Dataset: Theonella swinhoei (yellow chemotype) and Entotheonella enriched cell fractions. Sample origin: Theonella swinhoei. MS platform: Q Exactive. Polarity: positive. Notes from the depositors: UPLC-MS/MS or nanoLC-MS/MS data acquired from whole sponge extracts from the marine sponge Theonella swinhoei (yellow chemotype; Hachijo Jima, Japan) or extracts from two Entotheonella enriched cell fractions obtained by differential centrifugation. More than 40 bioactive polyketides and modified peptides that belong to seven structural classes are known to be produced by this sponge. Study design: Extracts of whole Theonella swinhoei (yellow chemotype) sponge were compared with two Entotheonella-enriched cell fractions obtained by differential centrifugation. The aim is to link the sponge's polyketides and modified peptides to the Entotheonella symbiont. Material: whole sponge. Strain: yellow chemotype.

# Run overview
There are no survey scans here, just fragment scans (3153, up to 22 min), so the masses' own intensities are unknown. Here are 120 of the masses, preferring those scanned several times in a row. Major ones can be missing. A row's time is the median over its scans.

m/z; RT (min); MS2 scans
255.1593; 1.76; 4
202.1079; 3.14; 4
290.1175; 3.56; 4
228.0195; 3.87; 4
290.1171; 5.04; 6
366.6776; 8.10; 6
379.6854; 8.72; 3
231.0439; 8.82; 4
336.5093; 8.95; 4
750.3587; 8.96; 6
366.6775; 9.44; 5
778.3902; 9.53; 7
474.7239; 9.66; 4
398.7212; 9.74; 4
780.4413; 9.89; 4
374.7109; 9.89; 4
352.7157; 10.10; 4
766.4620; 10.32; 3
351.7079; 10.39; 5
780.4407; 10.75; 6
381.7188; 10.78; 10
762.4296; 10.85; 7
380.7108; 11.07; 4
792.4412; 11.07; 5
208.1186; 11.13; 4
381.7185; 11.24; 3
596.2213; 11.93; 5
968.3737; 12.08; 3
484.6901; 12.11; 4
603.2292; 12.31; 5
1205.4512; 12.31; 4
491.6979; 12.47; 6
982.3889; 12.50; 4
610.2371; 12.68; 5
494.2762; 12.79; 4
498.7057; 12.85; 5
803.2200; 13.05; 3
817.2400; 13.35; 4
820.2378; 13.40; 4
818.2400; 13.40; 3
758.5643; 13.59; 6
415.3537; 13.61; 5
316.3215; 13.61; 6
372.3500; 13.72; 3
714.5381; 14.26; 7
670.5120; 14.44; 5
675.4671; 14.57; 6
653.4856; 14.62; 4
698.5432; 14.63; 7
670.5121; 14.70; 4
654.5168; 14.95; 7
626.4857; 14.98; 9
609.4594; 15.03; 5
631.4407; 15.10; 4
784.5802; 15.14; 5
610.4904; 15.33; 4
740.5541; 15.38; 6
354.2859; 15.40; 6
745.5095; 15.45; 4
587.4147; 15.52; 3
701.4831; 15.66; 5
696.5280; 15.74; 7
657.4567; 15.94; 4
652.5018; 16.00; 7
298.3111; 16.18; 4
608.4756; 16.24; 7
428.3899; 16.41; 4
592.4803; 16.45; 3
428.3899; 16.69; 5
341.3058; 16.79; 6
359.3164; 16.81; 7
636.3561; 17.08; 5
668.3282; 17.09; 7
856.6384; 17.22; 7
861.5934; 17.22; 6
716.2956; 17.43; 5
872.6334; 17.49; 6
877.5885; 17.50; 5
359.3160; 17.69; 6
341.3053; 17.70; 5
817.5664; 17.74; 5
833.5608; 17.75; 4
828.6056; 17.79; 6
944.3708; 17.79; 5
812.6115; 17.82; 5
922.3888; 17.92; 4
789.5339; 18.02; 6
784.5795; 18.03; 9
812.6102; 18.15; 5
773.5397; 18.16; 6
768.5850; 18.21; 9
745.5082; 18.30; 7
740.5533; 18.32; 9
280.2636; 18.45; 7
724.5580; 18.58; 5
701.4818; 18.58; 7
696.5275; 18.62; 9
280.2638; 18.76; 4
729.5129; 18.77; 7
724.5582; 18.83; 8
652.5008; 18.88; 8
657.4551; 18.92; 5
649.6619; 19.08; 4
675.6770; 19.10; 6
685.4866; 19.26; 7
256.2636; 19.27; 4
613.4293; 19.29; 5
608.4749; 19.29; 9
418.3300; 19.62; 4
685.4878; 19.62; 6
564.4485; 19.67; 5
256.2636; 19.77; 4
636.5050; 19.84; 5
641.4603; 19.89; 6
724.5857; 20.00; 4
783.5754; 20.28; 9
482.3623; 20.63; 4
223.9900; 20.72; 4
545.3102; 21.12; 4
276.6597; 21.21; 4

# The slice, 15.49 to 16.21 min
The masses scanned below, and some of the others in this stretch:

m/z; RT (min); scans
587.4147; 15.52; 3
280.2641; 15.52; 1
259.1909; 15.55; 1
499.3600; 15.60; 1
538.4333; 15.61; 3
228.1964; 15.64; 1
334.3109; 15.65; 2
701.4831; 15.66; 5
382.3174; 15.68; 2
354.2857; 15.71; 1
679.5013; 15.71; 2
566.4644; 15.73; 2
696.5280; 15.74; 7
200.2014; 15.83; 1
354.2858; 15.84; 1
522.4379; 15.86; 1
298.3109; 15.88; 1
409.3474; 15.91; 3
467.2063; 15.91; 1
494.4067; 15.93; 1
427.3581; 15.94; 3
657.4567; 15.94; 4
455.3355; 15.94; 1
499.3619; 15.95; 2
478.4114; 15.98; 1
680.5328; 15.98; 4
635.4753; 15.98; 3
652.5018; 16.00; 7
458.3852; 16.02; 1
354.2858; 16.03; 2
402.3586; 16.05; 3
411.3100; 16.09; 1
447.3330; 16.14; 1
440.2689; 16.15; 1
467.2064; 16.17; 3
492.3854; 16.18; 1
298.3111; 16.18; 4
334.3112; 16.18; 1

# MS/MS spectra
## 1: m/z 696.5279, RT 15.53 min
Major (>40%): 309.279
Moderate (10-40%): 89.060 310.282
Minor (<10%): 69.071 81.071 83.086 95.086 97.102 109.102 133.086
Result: Tentatively CCCCCCCCC=CCCCCCCCC(=O)OCCOCCOCCOCCOCCOCCOCCOCCOCCO or a related isomer (C36H70O11, [M+NH4]+). (p = 0.65)

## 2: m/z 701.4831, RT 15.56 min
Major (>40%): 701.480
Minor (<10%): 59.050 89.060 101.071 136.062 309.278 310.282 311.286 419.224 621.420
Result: Appears at about the same time as scan 1, and the two masses fit one molecule, C36H70O11, as [M+NH4]+ there and [M+Na]+ here. That would make the ion C36H70NaO11+.

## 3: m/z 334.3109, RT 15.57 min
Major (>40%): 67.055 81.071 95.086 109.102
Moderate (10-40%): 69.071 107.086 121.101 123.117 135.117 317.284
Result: Fragments: 109.102 C8H13+, 95.086 C7H11+, 81.071 C6H9+, 67.055 C5H7+. Composition C22H40NO+; not identified further. (p = 1.00)

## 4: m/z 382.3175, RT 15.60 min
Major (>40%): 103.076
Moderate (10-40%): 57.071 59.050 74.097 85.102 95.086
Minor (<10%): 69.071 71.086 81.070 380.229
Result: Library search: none. No confident formula. Fragments with one fitting formula: 103.076 C5H11O2+, 85.102 C6H13+, 74.097 C4H12N+, 59.050 C3H7O+, 57.071 C4H9+.

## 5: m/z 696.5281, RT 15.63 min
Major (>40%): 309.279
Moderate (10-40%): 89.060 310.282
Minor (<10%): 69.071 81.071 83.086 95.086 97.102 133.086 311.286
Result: Tentatively CCCCCCCCC=CCCCCCCCC(=O)OCCOCCOCCOCCOCCOCCOCCOCCOCCO or a related isomer (C36H70O11, [M+NH4]+). (p = 0.65)

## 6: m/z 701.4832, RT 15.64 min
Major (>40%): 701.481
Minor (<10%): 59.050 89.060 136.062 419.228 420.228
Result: Appears at about the same time as scan 1, and the two masses fit one molecule, C36H70O11, as [M+NH4]+ there and [M+Na]+ here. Tentatively CCCCCCCCC=CCCCCCCCC(=O)OCCOCCOCCOCCOCCOCCOCCOCCOCCO or a related isomer (C36H70O11, [M+Na]+). Another ion of the same compound would help confirm this. (p = 0.58)

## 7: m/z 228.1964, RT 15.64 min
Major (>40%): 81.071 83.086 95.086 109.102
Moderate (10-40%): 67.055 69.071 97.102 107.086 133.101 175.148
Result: Composition C13H26NO2+; not identified further. (p = 1.00)

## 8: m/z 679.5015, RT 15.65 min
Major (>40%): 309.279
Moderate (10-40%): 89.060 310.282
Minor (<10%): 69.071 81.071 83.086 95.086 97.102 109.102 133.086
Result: Elutes with scan 1, and together they fit one molecule, C36H70O11, as [M+NH4]+ there and [M+H]+ here. Tentatively CCCCCCCCC=CCCCCCCCC(=O)OCCOCCOCCOCCOCCOCCOCCOCCOCCO or a related isomer (C36H70O11, [M+H]+). (p = 0.64)

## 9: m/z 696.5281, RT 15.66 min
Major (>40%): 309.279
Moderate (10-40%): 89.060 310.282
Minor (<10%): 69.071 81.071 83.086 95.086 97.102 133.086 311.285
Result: Tentatively CCCCCCCCC=CCCCCCCCC(=O)OCCOCCOCCOCCOCCOCCOCCOCCOCCO or a related isomer (C36H70O11, [M+NH4]+). (p = 0.65)

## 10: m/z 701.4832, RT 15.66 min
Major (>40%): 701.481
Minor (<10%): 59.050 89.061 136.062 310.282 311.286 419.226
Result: Elutes with scan 1, and together they fit one molecule, C36H70O11, as [M+NH4]+ there and [M+Na]+ here. Tentatively CCCCCCCCC=CCCCCCCCC(=O)OCCOCCOCCOCCOCCOCCOCCOCCOCCO or a related isomer (C36H70O11, [M+Na]+). Another ion of the same compound would help confirm this. (p = 0.58)

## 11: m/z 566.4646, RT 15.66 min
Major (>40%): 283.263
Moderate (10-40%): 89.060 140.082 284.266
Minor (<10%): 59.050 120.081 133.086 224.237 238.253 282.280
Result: Fragment formulas: 283.263 C18H35O2+, 238.253 C16H32N+, 59.050 C3H7O+. Ion C30H64NO8+, likely [M+NH4]+ of C30H60O8; structure open. (p = 0.84).
Structure candidates for C30H60O8 [M+NH4]+, most likely first: CCCCCCCCCCCCCCCC(=O)OCCOCCOCCOCCOCCOCCOCC, p=0.50 | CCCCCCCCCCCCCCCCCC(=O)OCCOCCOCCOCCOCCOCCO, p=0.05 | something else, p=0.45

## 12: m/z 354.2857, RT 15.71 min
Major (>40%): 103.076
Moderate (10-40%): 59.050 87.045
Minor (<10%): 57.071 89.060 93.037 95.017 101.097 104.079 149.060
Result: Ion C17H40NO6+, likely [M+NH4]+ of C17H36O6; structure open. (p = 0.92).
Structure candidates for C17H36O6 [M+NH4]+, most likely first: CCCCOCCOCCOCOCCOCCOCCCC, p=0.42 | something else, p=0.58

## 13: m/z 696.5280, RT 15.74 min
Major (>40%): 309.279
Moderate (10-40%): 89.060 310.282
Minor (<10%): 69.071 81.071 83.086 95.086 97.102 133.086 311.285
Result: Tentatively CCCCCCCCC=CCCCCCCCC(=O)OCCOCCOCCOCCOCCOCCOCCOCCOCCO or a related isomer (C36H70O11, [M+NH4]+). (p = 0.65) Likely class: Fatty Acyls.

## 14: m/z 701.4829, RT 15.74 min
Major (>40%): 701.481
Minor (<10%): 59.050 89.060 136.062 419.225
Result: This mass peaks at the same time as that of scan 1, and together they fit one molecule, C36H70O11, as [M+NH4]+ there and [M+Na]+ here. So this ion is probably C36H70NaO11+.

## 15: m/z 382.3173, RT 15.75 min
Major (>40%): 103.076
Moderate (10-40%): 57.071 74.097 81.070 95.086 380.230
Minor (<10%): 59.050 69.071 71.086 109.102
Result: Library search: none. No confident formula. Fragments with one fitting formula: 103.076 C5H11O2+, 95.086 C7H11+, 81.070 C6H9+, 74.097 C4H12N+, 69.071 C5H9+.

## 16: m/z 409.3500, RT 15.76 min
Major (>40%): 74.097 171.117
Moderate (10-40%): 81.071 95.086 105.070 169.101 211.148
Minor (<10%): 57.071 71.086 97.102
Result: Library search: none. No confident formula. Fragments with one fitting formula: 171.117 C13H15+, 169.101 C13H13+, 105.070 C8H9+, 95.086 C7H11+, 74.097 C4H12N+.

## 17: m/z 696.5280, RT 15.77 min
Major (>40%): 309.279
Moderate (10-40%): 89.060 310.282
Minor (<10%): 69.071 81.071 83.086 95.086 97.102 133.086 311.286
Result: Tentatively CCCCCCCCC=CCCCCCCCC(=O)OCCOCCOCCOCCOCCOCCOCCOCCOCCO or a related isomer (C36H70O11, [M+NH4]+). (p = 0.65)

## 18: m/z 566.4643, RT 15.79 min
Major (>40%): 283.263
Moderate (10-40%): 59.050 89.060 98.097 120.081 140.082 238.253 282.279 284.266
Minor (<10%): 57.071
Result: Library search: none. No confident formula. Fragments with one fitting formula: 140.082 C6H10N3O+, 120.081 C8H10N+, 98.097 C6H12N+, 89.060 C4H9O2+.

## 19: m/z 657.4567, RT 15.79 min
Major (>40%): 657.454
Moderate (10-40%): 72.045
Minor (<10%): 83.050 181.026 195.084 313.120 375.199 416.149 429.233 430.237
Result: Composition C34H66NaO10+; not identified further. Another ion of the same compound would help confirm this.

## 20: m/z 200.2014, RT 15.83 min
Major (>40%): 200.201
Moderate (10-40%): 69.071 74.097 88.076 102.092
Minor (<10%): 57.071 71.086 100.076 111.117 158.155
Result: Ion C12H26NO+, likely [M+H]+ of C12H25NO; structure open. (p = 0.91).
Structure candidates for C12H25NO [M+H]+, most likely first: Dodecanamide, CCCCCCCCCCCC(N)=O, p=0.27 | something else, p=0.73

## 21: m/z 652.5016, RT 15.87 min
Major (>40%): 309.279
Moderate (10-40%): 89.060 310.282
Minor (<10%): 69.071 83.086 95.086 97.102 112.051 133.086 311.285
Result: Tentatively CCCCCCCCC=CCCCCCCCC(=O)OCCOCCOCCOCCOCCOCCOCCOCCO or a related isomer (C34H66O10, [M+NH4]+). (p = 0.59) Likely class: Fatty Acyls.

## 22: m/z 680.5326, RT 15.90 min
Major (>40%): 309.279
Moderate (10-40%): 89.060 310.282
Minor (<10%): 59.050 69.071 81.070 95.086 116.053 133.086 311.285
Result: Ion C36H74NO10+, likely [M+NH4]+ of C36H70O10; structure open. (p = 0.96).
Structure candidates for C36H70O10 [M+NH4]+, most likely first: CCCCCCCCC=CCCCCCCCC(=O)OCCOCCOCCOCCOCCOCCOCCOCCOCC (in silico), p=0.20 | something else, p=0.80

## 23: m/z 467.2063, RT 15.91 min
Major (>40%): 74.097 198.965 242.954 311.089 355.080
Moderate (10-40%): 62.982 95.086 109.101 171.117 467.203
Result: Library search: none. No confident formula. Fragments with one fitting formula: 109.101 C8H13+, 95.086 C7H11+, 74.097 C4H12N+.

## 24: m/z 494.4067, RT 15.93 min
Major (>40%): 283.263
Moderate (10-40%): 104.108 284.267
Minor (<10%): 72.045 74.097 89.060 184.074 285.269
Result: Ion formula probably C26H56NO7+. Some main peaks are unassigned, so the spectrum may be mixed.

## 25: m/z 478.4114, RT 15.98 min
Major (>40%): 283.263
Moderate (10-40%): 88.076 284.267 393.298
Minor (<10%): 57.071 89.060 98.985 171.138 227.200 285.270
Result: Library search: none. Candidate ion formulas, none certain: C26H56NO6+ 0.30. Fragments with one fitting formula: 89.060 C4H9O2+, 88.076 C4H10NO+, 57.071 C4H9+.

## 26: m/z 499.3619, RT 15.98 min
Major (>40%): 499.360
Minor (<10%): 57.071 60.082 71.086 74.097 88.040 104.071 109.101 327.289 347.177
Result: Ion formula probably C26H52NaO7+. Another ion of the same compound would help confirm this.

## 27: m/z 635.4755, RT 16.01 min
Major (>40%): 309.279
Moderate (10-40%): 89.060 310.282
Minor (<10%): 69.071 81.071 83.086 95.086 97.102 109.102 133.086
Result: Elutes with scan 21, and the two masses fit one molecule, C34H66O10, as [M+NH4]+ there and [M+H]+ here. Tentatively CCCCCCCCC=CCCCCCCCC(=O)OCCOCCOCCOCCOCCOCCOCCOCCO or a related isomer (C34H66O10, [M+H]+). (p = 0.66) Likely class: Fatty Acyls.

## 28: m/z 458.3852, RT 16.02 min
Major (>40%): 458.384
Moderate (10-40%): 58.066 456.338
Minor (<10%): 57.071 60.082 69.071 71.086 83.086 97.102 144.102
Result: Composition C26H52NO5+; not identified further. (p = 0.95)

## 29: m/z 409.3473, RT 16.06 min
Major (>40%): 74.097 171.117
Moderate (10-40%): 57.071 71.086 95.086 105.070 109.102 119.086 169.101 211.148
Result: Composition C29H45O+; not identified further. (p = 0.93)

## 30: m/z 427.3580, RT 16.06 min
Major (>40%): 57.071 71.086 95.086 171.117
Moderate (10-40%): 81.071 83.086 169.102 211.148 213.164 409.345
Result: Fragment formulas: 171.117 C13H15+, 95.086 C7H11+, 71.086 C5H11+. Composition C29H47O2+; not identified further. (p = 0.99)

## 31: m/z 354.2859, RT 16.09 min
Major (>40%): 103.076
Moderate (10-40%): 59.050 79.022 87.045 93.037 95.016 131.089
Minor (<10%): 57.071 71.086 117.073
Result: Ion C17H40NO6+, likely [M+NH4]+ of C17H36O6; structure open. (p = 0.87). Likely class: Organooxygen compounds.
Structure candidates for C17H36O6 [M+NH4]+, most likely first: CCCCOCCOCCOCOCCOCCOCCCC, p=0.42 | something else, p=0.58

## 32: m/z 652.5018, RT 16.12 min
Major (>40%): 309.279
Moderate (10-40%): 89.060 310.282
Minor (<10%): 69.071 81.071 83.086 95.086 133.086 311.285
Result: Tentatively CCCCCCCCC=CCCCCCCCC(=O)OCCOCCOCCOCCOCCOCCOCCOCCO or a related isomer (C34H66O10, [M+NH4]+). (p = 0.59) Likely class: Fatty Acyls.

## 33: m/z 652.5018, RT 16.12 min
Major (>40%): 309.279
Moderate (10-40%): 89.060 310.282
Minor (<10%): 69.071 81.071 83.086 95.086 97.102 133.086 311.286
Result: Tentatively CCCCCCCCC=CCCCCCCCC(=O)OCCOCCOCCOCCOCCOCCOCCOCCO or a related isomer (C34H66O10, [M+NH4]+). (p = 0.59)

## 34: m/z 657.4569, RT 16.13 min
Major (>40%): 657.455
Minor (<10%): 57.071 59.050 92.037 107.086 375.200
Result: This mass peaks at the same time as that of scan 21, and the two masses fit one molecule, C34H66O10, as [M+NH4]+ there and [M+Na]+ here. Tentatively CCCCCCCCC=CCCCCCCCC(=O)OCCOCCOCCOCCOCCOCCOCCOCCO or a related isomer (C34H66O10, [M+Na]+). Another ion of the same compound would help confirm this. (p = 0.54)

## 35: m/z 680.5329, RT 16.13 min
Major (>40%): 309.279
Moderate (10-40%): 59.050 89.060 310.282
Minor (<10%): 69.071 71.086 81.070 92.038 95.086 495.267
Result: Fragment formulas: 95.086 C7H11+, 81.070 C6H9+, 71.086 C5H11+, 69.071 C5H9+, 59.050 C3H7O+. Ion C36H74NO10+, likely [M+NH4]+ of C36H70O10; structure open.

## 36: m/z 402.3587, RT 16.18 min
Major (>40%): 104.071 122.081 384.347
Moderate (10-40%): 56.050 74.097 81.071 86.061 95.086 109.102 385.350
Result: Ion C23H48NO4+, likely [M+H]+ of C23H47NO4; structure open. (p = 0.93).
Structure candidates for C23H47NO4 [M+H]+, most likely first: CCCCCCCCCCCCCCCCCCC(=O)OCC(N)(CO)CO (in silico), p=0.04 | CCCCCCCCCCCCCCCCCCC(=O)NC(CO)(CO)CO, p=0.04 | CCCCCCCCCCCCCCCCCCC(=O)ON(CCO)CCO (in silico), p=0.03 | something else, p=0.89

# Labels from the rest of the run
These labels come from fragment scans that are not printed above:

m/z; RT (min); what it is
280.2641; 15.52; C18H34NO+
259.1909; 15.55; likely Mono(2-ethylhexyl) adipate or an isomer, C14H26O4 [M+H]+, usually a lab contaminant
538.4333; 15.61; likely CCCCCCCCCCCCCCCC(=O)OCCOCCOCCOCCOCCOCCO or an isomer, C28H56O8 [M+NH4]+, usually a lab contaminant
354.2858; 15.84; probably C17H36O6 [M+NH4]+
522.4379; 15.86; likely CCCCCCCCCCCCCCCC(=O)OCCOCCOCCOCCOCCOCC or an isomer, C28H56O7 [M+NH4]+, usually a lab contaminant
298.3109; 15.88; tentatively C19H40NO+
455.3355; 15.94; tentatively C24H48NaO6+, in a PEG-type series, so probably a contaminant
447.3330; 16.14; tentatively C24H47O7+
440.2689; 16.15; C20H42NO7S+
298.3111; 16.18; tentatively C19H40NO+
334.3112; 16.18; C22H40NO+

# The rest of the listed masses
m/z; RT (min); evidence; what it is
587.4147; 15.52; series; likely an ethoxylated polymer, one of a series 44.026 Da apart in neutral mass
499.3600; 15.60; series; likely an ethoxylated polymer, one of a series 44.026 Da apart in neutral mass
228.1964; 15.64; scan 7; C13H26NO2+
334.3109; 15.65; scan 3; C22H40NO+
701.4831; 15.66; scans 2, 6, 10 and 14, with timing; probably [M+Na]+ of the molecule that gives 679.5013 (C36H70O11), usually a lab contaminant
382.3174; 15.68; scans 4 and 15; unknown
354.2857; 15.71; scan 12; probably C17H36O6 [M+NH4]+
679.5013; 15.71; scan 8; tentatively CCCCCCCCC=CCCCCCCCC(=O)OCCOCCOCCOCCOCCOCCOCCOCCOCCO or an isomer, C36H70O11 [M+H]+, usually a lab contaminant
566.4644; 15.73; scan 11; probably C30H60O8 [M+NH4]+, in a PEG-type series, so probably a contaminant
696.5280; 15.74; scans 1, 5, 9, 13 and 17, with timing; probably [M+NH4]+ of the molecule that gives 679.5013 (C36H70O11), usually a lab contaminant
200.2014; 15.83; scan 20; probably C12H25NO [M+H]+
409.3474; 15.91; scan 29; C29H45O+
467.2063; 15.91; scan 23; unknown
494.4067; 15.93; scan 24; tentatively C26H56NO7+ (the spectrum may be mixed)
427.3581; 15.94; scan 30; C29H47O2+
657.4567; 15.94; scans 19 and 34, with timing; probably [M+Na]+ of the molecule that gives 635.4753 (C34H66O10), usually a lab contaminant
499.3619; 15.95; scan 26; tentatively C26H52NaO7+, in a PEG-type series, so probably a contaminant
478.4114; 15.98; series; likely an ethoxylated polymer, one of a series 44.026 Da apart in neutral mass
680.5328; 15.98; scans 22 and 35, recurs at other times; probably C36H70O10 [M+NH4]+ (perhaps background, or a peak's tail)
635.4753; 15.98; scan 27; tentatively CCCCCCCCC=CCCCCCCCC(=O)OCCOCCOCCOCCOCCOCCOCCOCCO or an isomer, C34H66O10 [M+H]+, usually a lab contaminant
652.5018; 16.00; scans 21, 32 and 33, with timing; probably [M+NH4]+ of the molecule that gives 635.4753 (C34H66O10), usually a lab contaminant
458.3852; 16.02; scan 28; C26H52NO5+
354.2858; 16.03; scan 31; probably C17H36O6 [M+NH4]+
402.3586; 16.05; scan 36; probably C23H47NO4 [M+H]+
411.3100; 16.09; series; likely an ethoxylated polymer, one of a series 44.026 Da apart in neutral mass
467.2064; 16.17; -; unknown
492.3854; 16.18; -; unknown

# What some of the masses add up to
- At 15.71 min, 3 masses probably come from one molecule, tentatively CCCCCCCCC=CCCCCCCCC(=O)OCCOCCOCCOCCOCCOCCOCCOCCOCCO or an isomer (C36H70O11), usually a lab contaminant: 679.5013 [M+H]+, 701.4831 [M+Na]+ and 696.5280 [M+NH4]+.
- At 15.98 min, 3 masses probably come from one molecule, tentatively CCCCCCCCC=CCCCCCCCC(=O)OCCOCCOCCOCCOCCOCCOCCOCCO or an isomer (C34H66O10), usually a lab contaminant: 635.4753 [M+H]+, 657.4567 [M+Na]+ and 652.5018 [M+NH4]+.